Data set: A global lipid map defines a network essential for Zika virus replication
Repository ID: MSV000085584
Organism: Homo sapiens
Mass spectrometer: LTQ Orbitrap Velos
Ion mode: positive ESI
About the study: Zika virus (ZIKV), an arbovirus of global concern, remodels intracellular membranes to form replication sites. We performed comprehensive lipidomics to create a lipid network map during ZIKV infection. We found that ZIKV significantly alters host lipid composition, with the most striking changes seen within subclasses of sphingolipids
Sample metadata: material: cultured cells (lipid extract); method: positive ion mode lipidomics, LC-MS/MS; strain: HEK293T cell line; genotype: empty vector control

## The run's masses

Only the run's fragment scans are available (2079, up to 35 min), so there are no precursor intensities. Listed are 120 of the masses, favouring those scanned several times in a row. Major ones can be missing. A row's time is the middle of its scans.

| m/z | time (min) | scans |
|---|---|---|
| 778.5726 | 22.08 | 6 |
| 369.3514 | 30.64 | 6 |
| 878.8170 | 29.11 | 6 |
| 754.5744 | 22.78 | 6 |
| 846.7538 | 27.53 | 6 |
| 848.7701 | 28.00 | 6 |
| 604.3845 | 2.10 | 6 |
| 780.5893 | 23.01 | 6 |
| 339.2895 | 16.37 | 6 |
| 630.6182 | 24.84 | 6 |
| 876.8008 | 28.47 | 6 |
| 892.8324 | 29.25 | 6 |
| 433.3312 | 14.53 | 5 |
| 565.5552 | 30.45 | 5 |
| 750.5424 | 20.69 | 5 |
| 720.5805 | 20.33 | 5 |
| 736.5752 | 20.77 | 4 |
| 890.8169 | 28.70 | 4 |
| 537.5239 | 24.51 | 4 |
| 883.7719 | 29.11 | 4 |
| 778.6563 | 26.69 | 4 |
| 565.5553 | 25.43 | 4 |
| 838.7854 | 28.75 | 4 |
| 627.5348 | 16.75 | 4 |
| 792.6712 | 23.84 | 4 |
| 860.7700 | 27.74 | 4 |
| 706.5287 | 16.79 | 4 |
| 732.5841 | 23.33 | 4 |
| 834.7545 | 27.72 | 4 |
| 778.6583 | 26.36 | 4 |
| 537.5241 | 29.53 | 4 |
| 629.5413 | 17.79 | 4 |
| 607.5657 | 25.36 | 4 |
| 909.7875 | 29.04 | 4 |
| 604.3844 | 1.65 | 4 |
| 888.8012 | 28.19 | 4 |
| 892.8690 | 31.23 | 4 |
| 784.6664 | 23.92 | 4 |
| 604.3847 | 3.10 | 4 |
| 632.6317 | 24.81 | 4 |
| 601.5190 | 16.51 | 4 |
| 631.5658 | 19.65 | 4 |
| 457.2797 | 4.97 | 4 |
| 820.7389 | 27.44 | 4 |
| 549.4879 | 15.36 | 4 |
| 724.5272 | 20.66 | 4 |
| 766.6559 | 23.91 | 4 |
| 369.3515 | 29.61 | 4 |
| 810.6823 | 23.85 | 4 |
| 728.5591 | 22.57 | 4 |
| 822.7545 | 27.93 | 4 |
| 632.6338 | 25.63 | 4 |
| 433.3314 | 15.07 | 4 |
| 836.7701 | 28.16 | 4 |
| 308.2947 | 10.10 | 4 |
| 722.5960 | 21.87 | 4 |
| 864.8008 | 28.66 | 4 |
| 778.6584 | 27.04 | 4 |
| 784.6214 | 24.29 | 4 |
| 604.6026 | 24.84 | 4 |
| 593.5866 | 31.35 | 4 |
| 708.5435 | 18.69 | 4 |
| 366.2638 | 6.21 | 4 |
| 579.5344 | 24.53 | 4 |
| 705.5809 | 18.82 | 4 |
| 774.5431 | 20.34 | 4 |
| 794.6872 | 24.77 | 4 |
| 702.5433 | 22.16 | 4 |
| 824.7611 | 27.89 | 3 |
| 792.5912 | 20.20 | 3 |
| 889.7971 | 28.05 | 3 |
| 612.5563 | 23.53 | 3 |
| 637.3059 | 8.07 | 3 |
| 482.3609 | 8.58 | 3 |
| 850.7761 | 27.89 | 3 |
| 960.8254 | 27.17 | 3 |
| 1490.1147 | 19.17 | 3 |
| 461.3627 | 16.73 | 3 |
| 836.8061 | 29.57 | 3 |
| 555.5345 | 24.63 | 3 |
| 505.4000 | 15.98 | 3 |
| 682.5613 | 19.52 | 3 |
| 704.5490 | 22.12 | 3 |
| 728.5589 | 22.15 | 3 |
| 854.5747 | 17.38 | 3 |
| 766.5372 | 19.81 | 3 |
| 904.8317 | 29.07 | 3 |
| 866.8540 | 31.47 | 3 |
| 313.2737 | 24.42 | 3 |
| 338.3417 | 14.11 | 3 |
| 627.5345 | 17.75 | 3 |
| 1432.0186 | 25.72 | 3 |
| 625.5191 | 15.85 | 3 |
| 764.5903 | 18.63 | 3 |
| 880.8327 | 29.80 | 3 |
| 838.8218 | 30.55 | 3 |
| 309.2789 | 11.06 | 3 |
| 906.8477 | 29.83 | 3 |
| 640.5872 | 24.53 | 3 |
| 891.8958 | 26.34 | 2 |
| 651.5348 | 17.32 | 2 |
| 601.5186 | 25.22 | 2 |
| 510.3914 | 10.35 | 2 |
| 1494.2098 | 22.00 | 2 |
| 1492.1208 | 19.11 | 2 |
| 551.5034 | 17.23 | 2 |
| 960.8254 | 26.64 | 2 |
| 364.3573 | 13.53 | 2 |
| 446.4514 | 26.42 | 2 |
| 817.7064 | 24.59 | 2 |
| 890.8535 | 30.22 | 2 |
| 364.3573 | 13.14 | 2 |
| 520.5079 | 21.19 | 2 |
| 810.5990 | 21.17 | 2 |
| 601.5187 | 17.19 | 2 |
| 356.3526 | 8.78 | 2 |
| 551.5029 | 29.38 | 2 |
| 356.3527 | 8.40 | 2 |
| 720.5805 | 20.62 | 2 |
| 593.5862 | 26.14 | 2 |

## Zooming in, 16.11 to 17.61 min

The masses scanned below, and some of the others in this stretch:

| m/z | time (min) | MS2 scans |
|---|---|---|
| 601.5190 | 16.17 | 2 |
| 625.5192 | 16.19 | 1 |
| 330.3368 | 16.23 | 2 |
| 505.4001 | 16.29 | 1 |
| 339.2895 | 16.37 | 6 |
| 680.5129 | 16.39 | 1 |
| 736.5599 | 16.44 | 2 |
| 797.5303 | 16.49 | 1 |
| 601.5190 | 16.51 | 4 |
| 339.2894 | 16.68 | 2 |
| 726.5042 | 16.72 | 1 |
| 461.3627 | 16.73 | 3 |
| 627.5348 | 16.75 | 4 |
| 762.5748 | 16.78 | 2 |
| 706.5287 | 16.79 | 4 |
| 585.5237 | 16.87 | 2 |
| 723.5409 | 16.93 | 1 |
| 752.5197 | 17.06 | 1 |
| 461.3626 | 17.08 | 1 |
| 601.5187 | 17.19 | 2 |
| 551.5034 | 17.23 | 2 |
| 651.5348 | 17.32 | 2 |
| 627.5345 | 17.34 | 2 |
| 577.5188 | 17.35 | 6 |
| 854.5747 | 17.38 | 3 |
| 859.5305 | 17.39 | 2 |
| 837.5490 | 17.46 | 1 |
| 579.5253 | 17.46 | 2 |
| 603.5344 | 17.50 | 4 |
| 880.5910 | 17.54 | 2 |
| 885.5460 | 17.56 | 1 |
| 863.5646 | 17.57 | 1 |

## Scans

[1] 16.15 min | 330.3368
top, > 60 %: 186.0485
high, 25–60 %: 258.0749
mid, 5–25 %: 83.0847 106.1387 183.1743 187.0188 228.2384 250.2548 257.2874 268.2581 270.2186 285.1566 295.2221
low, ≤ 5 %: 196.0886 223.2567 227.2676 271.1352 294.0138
Tentative composition C20H44NO2+.

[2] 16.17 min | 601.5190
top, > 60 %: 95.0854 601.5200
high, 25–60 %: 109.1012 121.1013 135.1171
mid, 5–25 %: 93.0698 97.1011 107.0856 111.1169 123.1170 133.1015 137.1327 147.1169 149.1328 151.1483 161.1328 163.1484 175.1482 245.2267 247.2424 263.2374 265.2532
Ion C39H69O4+, likely [M+H-H2O]+ of C39H70O5; structure open.
Annotated peaks:
  93.0698 = C7H9+
  95.0854 = C7H11+
  97.1011 = C7H13+
  107.0856 = C8H11+
  109.1012 = C8H13+
  111.1169 = C8H15+
  121.1013 = C9H13+
  123.1170 = C9H15+
  133.1015 = C10H13+
  135.1171 = C10H15+
  137.1327 = C10H17+
  147.1169 = C11H15+
  149.1328 = C11H17+
  151.1483 = C11H19+
  161.1328 = C12H17+
  163.1484 = C12H19+
  175.1482 = C13H19+
  245.2267 = C18H29+
  247.2424 = C18H31+
  263.2374 = C18H31O+
  265.2532 = C18H33O+
  601.5200 = C39H69O4+ (precursor)

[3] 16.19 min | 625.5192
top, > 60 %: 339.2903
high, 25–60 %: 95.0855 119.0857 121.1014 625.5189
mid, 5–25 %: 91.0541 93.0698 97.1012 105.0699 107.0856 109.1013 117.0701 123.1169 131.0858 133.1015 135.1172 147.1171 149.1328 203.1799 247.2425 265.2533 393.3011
Ion C41H69O4+, likely [M+H-H2O]+ of C41H70O5; structure open.
Annotated peaks:
  91.0541 = C7H7+
  93.0698 = C7H9+
  95.0855 = C7H11+
  97.1012 = C7H13+
  105.0699 = C8H9+
  107.0856 = C8H11+
  109.1013 = C8H13+
  117.0701 = C9H9+
  119.0857 = C9H11+
  121.1014 = C9H13+
  123.1169 = C9H15+
  131.0858 = C10H11+
  133.1015 = C10H13+
  135.1172 = C10H15+
  147.1171 = C11H15+
  149.1328 = C11H17+
  203.1799 = C15H23+
  247.2425 = C18H31+
  265.2533 = C18H33O+
  339.2903 = C21H39O3+
  393.3011 = C24H41O4+
  625.5189 = C41H69O4+ (precursor)

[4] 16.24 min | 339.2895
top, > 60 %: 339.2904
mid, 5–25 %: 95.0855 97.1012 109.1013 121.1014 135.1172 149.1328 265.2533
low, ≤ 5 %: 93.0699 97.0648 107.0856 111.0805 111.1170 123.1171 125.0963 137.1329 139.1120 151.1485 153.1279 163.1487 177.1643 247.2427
Ion formula C21H39O3+; adduct and structure open.
Annotated peaks:
  93.0699 = C7H9+
  95.0855 = C7H11+
  97.0648 = C6H9O+
  97.1012 = C7H13+
  107.0856 = C8H11+
  109.1013 = C8H13+
  111.0805 = C7H11O+
  111.1170 = C8H15+
  121.1014 = C9H13+
  123.1171 = C9H15+
  125.0963 = C8H13O+
  135.1172 = C10H15+
  137.1329 = C10H17+
  139.1120 = C9H15O+
  149.1328 = C11H17+
  151.1485 = C11H19+
  153.1279 = C10H17O+
  163.1487 = C12H19+
  177.1643 = C13H21+
  247.2427 = C18H31+ loss of C3H8O3
  265.2533 = C18H33O+ loss of C3H6O2
  339.2904 = C21H39O3+ (precursor)

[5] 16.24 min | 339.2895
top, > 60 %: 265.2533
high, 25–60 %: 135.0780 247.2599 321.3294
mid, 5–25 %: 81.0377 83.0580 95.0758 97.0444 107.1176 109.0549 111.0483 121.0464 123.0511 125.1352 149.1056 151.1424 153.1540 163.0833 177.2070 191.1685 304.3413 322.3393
Tentative composition C21H39O3+. Some main peaks are unassigned, so the spectrum may be mixed.

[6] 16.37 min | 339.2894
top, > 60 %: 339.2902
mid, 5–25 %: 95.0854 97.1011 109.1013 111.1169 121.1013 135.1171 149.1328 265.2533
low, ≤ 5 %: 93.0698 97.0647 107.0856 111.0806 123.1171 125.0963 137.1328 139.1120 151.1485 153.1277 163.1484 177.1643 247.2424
Ion C21H39O3+, likely [M+H-H2O]+ of C21H40O4; structure open.
Annotated peaks:
  93.0698 = C7H9+
  95.0854 = C7H11+
  97.0647 = C6H9O+
  97.1011 = C7H13+
  107.0856 = C8H11+
  109.1013 = C8H13+
  111.0806 = C7H11O+
  111.1169 = C8H15+
  121.1013 = C9H13+
  123.1171 = C9H15+
  125.0963 = C8H13O+
  135.1171 = C10H15+
  137.1328 = C10H17+
  139.1120 = C9H15O+
  149.1328 = C11H17+
  151.1485 = C11H19+
  153.1277 = C10H17O+
  163.1484 = C12H19+
  177.1643 = C13H21+
  247.2424 = C18H31+ loss of C3H8O3
  265.2533 = C18H33O+ loss of C3H6O2
  339.2902 = C21H39O3+ (precursor)

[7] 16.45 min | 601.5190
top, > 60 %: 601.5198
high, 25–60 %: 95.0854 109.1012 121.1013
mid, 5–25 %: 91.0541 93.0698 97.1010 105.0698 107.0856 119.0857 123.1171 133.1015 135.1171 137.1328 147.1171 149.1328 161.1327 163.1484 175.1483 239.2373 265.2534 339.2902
Ion C39H69O4+, likely [M+H-H2O]+ of C39H70O5; structure open.
Annotated peaks:
  91.0541 = C7H7+
  93.0698 = C7H9+
  95.0854 = C7H11+
  97.1010 = C7H13+
  105.0698 = C8H9+
  107.0856 = C8H11+
  109.1012 = C8H13+
  119.0857 = C9H11+
  121.1013 = C9H13+
  123.1171 = C9H15+
  133.1015 = C10H13+
  135.1171 = C10H15+
  137.1328 = C10H17+
  147.1171 = C11H15+
  149.1328 = C11H17+
  161.1327 = C12H17+
  163.1484 = C12H19+
  175.1483 = C13H19+
  239.2373 = C16H31O+
  265.2534 = C18H33O+
  339.2902 = C21H39O3+
  601.5198 = C39H69O4+ (precursor)

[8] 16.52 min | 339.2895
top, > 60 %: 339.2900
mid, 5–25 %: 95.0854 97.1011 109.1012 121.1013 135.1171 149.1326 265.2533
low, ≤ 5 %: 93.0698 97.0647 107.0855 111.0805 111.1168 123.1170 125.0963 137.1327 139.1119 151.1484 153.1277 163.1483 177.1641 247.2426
Ion formula C21H39O3+; adduct and structure open.
Annotated peaks:
  93.0698 = C7H9+
  95.0854 = C7H11+
  97.0647 = C6H9O+
  97.1011 = C7H13+
  107.0855 = C8H11+
  109.1012 = C8H13+
  111.0805 = C7H11O+
  111.1168 = C8H15+
  121.1013 = C9H13+
  123.1170 = C9H15+
  125.0963 = C8H13O+
  135.1171 = C10H15+
  137.1327 = C10H17+
  139.1119 = C9H15O+
  149.1326 = C11H17+
  151.1484 = C11H19+
  153.1277 = C10H17O+
  163.1483 = C12H19+
  177.1641 = C13H21+
  247.2426 = C18H31+ loss of C3H8O3
  265.2533 = C18H33O+ loss of C3H6O2
  339.2900 = C21H39O3+ (precursor)

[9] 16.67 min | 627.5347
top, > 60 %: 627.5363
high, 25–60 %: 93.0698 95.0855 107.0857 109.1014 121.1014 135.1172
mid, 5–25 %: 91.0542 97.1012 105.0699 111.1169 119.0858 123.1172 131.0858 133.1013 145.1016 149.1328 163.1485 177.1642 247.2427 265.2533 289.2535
Ion C41H71O4+, likely [M+H-H2O]+ of C41H72O5; structure open.
Annotated peaks:
  91.0542 = C7H7+
  93.0698 = C7H9+
  95.0855 = C7H11+
  97.1012 = C7H13+
  105.0699 = C8H9+
  107.0857 = C8H11+
  109.1014 = C8H13+
  111.1169 = C8H15+
  119.0858 = C9H11+
  121.1014 = C9H13+
  123.1172 = C9H15+
  131.0858 = C10H11+
  133.1013 = C10H13+
  135.1172 = C10H15+
  145.1016 = C11H13+
  149.1328 = C11H17+
  163.1485 = C12H19+
  177.1642 = C13H21+
  247.2427 = C18H31+
  265.2533 = C18H33O+
  289.2535 = C20H33O+
  627.5363 = C41H71O4+ (precursor)

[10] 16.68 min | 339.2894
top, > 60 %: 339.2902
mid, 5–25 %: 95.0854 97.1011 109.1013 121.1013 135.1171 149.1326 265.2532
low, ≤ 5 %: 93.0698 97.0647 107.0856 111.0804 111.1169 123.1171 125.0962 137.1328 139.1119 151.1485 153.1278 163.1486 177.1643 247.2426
Ion formula C21H39O3+; adduct and structure open.
Annotated peaks:
  93.0698 = C7H9+
  95.0854 = C7H11+
  97.0647 = C6H9O+
  97.1011 = C7H13+
  107.0856 = C8H11+
  109.1013 = C8H13+
  111.0804 = C7H11O+
  111.1169 = C8H15+
  121.1013 = C9H13+
  123.1171 = C9H15+
  125.0962 = C8H13O+
  135.1171 = C10H15+
  137.1328 = C10H17+
  139.1119 = C9H15O+
  149.1326 = C11H17+
  151.1485 = C11H19+
  153.1278 = C10H17O+
  163.1486 = C12H19+
  177.1643 = C13H21+
  247.2426 = C18H31+ loss of C3H8O3
  265.2532 = C18H33O+ loss of C3H6O2
  339.2902 = C21H39O3+ (precursor)

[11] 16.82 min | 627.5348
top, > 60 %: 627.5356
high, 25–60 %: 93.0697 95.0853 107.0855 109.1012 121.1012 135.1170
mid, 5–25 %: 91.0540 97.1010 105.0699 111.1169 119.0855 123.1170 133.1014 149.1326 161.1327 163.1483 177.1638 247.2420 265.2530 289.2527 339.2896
Ion C41H71O4+, likely [M+H-H2O]+ of C41H72O5; structure open.
Annotated peaks:
  91.0540 = C7H7+
  93.0697 = C7H9+
  95.0853 = C7H11+
  97.1010 = C7H13+
  105.0699 = C8H9+
  107.0855 = C8H11+
  109.1012 = C8H13+
  111.1169 = C8H15+
  119.0855 = C9H11+
  121.1012 = C9H13+
  123.1170 = C9H15+
  133.1014 = C10H13+
  135.1170 = C10H15+
  149.1326 = C11H17+
  161.1327 = C12H17+
  163.1483 = C12H19+
  177.1638 = C13H21+
  247.2420 = C18H31+
  265.2530 = C18H33O+
  289.2527 = C20H33O+
  339.2896 = C21H39O3+
  627.5356 = C41H71O4+ (precursor)

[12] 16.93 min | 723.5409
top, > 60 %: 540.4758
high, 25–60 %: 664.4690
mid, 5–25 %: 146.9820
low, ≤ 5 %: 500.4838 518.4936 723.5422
Lipid SM 34:2;O2 (C39H77N2O6P, [M+Na]+); chains and positions are not fixed.
Annotated peaks:
  146.9820 = C2H5NaO4P+
  664.4690 = C36H68NNaO6P+ loss of C3H9N
  723.5422 = C39H77N2NaO6P+ (precursor)

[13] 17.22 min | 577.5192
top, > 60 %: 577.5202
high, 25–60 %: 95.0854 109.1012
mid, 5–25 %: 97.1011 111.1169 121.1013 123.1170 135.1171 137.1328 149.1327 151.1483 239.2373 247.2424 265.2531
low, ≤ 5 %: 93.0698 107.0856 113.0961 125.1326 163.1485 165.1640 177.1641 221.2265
Ion formula C37H69O4+; adduct and structure open.
Annotated peaks:
  93.0698 = C7H9+
  95.0854 = C7H11+
  97.1011 = C7H13+
  107.0856 = C8H11+
  109.1012 = C8H13+
  111.1169 = C8H15+
  113.0961 = C7H13O+
  121.1013 = C9H13+
  123.1170 = C9H15+
  125.1326 = C9H17+
  135.1171 = C10H15+
  137.1328 = C10H17+
  149.1327 = C11H17+
  151.1483 = C11H19+
  163.1485 = C12H19+
  165.1640 = C12H21+
  221.2265 = C16H29+
  239.2373 = C16H31O+
  247.2424 = C18H31+
  265.2531 = C18H33O+
  577.5202 = C37H69O4+ (precursor)

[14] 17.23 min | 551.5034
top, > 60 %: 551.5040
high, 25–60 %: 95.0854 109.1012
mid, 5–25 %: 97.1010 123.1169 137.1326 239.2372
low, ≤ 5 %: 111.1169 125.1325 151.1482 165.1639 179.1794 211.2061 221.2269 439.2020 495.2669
Ion formula C35H67O4+; adduct and structure open.
Annotated peaks:
  95.0854 = C7H11+
  97.1010 = C7H13+
  109.1012 = C8H13+
  111.1169 = C8H15+
  123.1169 = C9H15+
  125.1325 = C9H17+
  137.1326 = C10H17+
  151.1482 = C11H19+
  165.1639 = C12H21+
  221.2269 = C16H29+
  239.2372 = C16H31O+
  551.5040 = C35H67O4+ (precursor)

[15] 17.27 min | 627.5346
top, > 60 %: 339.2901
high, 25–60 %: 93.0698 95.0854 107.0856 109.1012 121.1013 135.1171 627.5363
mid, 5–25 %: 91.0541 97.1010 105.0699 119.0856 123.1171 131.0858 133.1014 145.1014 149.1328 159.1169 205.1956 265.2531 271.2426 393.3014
Ion C41H71O4+, likely [M+H-H2O]+ of C41H72O5; structure open.
Annotated peaks:
  91.0541 = C7H7+
  93.0698 = C7H9+
  95.0854 = C7H11+
  97.1010 = C7H13+
  105.0699 = C8H9+
  107.0856 = C8H11+
  109.1012 = C8H13+
  119.0856 = C9H11+
  121.1013 = C9H13+
  123.1171 = C9H15+
  131.0858 = C10H11+
  133.1014 = C10H13+
  135.1171 = C10H15+
  145.1014 = C11H13+
  149.1328 = C11H17+
  159.1169 = C12H15+
  205.1956 = C15H25+
  265.2531 = C18H33O+
  271.2426 = C20H31+
  339.2901 = C21H39O3+
  393.3014 = C24H41O4+
  627.5363 = C41H71O4+ (precursor)

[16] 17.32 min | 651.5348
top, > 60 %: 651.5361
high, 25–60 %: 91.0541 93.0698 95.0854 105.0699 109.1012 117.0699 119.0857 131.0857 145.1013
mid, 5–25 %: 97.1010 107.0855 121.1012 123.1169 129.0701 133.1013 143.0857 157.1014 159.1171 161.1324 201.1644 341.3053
Ion C43H71O4+, likely [M+H-H2O]+ of C43H72O5; structure open.
Annotated peaks:
  91.0541 = C7H7+
  93.0698 = C7H9+
  95.0854 = C7H11+
  97.1010 = C7H13+
  105.0699 = C8H9+
  107.0855 = C8H11+
  109.1012 = C8H13+
  117.0699 = C9H9+
  119.0857 = C9H11+
  121.1012 = C9H13+
  123.1169 = C9H15+
  129.0701 = C10H9+
  131.0857 = C10H11+
  133.1013 = C10H13+
  143.0857 = C11H11+
  145.1013 = C11H13+
  157.1014 = C12H13+
  159.1171 = C12H15+
  161.1324 = C12H17+
  201.1644 = C15H21+
  341.3053 = C21H41O3+
  651.5361 = C43H71O4+ (precursor)

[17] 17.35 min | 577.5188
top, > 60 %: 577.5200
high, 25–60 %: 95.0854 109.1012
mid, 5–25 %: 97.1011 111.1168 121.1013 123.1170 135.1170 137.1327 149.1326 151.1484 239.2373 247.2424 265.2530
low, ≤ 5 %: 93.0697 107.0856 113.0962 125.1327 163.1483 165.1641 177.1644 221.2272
Ion formula C37H69O4+; adduct and structure open. Likely class: Glycerolipids.
Annotated peaks:
  93.0697 = C7H9+
  95.0854 = C7H11+
  97.1011 = C7H13+
  107.0856 = C8H11+
  109.1012 = C8H13+
  111.1168 = C8H15+
  121.1013 = C9H13+
  123.1170 = C9H15+
  125.1327 = C9H17+
  135.1170 = C10H15+
  137.1327 = C10H17+
  149.1326 = C11H17+
  151.1484 = C11H19+
  163.1483 = C12H19+
  165.1641 = C12H21+
  177.1644 = C13H21+
  221.2272 = C16H29+
  239.2373 = C16H31O+
  247.2424 = C18H31+
  265.2530 = C18H33O+
  577.5200 = C37H69O4+ (precursor)

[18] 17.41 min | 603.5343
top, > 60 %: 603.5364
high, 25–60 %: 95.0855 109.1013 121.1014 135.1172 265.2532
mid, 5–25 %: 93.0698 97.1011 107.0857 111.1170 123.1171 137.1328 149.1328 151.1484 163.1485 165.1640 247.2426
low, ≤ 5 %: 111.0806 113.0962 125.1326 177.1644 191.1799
Ion C39H71O4+, likely [M+H-H2O]+ of C39H72O5; structure open.
Annotated peaks:
  93.0698 = C7H9+
  95.0855 = C7H11+
  97.1011 = C7H13+
  107.0857 = C8H11+
  109.1013 = C8H13+
  111.0806 = C7H11O+
  111.1170 = C8H15+
  113.0962 = C7H13O+
  121.1014 = C9H13+
  123.1171 = C9H15+
  125.1326 = C9H17+
  135.1172 = C10H15+
  137.1328 = C10H17+
  149.1328 = C11H17+
  151.1484 = C11H19+
  163.1485 = C12H19+
  165.1640 = C12H21+
  177.1644 = C13H21+
  191.1799 = C14H23+
  247.2426 = C18H31+
  265.2532 = C18H33O+
  603.5364 = C39H71O4+ (precursor)

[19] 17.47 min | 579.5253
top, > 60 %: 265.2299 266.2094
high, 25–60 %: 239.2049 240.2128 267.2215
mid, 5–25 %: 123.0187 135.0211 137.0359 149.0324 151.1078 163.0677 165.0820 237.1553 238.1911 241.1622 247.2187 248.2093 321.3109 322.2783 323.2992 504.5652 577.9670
Tentative composition C37H69O4+. What was isolated is the M+2 isotope of that ion.

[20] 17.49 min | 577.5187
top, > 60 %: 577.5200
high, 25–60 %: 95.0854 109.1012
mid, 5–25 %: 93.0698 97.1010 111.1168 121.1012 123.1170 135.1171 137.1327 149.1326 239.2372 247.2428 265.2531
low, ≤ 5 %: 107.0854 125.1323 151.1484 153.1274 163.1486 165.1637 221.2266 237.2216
Ion formula C37H69O4+; adduct and structure open.
Annotated peaks:
  93.0698 = C7H9+
  95.0854 = C7H11+
  97.1010 = C7H13+
  107.0854 = C8H11+
  109.1012 = C8H13+
  111.1168 = C8H15+
  121.1012 = C9H13+
  123.1170 = C9H15+
  125.1323 = C9H17+
  135.1171 = C10H15+
  137.1327 = C10H17+
  149.1326 = C11H17+
  151.1484 = C11H19+
  153.1274 = C10H17O+
  163.1486 = C12H19+
  165.1637 = C12H21+
  221.2266 = C16H29+
  237.2216 = C16H29O+
  239.2372 = C16H31O+
  247.2428 = C18H31+
  265.2531 = C18H33O+
  577.5200 = C37H69O4+ (precursor)

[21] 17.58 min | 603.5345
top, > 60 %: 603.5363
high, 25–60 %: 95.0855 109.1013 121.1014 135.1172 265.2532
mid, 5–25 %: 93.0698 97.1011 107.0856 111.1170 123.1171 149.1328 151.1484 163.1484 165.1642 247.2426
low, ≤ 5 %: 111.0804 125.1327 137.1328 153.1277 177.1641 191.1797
Ion C39H71O4+, likely [M+H-H2O]+ of C39H72O5; structure open. Likely class: Glycerolipids.
Annotated peaks:
  93.0698 = C7H9+
  95.0855 = C7H11+
  97.1011 = C7H13+
  107.0856 = C8H11+
  109.1013 = C8H13+
  111.0804 = C7H11O+
  111.1170 = C8H15+
  121.1014 = C9H13+
  123.1171 = C9H15+
  125.1327 = C9H17+
  135.1172 = C10H15+
  137.1328 = C10H17+
  149.1328 = C11H17+
  151.1484 = C11H19+
  153.1277 = C10H17O+
  163.1484 = C12H19+
  165.1642 = C12H21+
  177.1641 = C13H21+
  191.1797 = C14H23+
  247.2426 = C18H31+
  265.2532 = C18H33O+
  603.5363 = C39H71O4+ (precursor)

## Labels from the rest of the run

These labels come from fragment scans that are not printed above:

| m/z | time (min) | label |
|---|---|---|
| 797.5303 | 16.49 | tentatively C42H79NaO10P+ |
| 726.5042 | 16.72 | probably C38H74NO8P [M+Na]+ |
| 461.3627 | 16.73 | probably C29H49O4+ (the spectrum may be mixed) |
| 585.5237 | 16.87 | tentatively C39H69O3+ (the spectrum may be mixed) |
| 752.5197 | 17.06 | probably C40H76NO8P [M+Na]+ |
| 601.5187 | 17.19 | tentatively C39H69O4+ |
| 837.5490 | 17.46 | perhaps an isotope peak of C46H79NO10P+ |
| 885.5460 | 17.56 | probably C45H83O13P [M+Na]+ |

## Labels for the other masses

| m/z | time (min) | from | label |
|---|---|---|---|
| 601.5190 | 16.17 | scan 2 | probably C39H70O5 [M+H-H2O]+ |
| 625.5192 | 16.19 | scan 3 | probably C41H70O5 [M+H-H2O]+ |
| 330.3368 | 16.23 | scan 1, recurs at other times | tentatively C20H44NO2+ (perhaps background, or a peak's tail) |
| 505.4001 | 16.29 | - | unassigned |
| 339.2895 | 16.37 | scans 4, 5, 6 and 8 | probably C21H40O4 [M+H-H2O]+ |
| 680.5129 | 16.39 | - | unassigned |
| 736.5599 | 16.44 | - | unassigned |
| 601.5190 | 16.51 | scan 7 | probably C39H70O5 [M+H-H2O]+ |
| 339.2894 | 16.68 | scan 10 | C21H39O3+ |
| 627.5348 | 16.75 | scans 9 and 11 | probably C41H72O5 [M+H-H2O]+ |
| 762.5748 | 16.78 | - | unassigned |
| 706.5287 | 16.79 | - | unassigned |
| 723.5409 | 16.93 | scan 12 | SM 34:2;O2, C39H77N2O6P [M+Na]+ |
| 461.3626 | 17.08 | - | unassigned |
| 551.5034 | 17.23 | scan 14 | C35H67O4+ |
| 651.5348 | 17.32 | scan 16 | probably C43H72O5 [M+H-H2O]+ |
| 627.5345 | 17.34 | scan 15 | probably C41H72O5 [M+H-H2O]+ |
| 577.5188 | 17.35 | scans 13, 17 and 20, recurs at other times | C37H69O4+ (perhaps background, or a peak's tail) |
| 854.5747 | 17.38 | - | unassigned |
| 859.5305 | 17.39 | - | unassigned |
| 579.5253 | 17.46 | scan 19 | perhaps an isotope peak of C37H69O4+ |
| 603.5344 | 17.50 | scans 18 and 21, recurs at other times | probably C39H72O5 [M+H-H2O]+ (perhaps background, or a peak's tail) |
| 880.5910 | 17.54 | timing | probably [M+NH4]+ of the molecule that gives 885.5460 (C45H83O13P) |
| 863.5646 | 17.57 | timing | probably [M+H]+ of the molecule that gives 885.5460 (C45H83O13P) |

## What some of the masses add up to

- At 17.56 min, 3 masses probably come from one molecule, C45H83O13P: 885.5460 [M+Na]+, 863.5646 [M+H]+ and 880.5910 [M+NH4]+.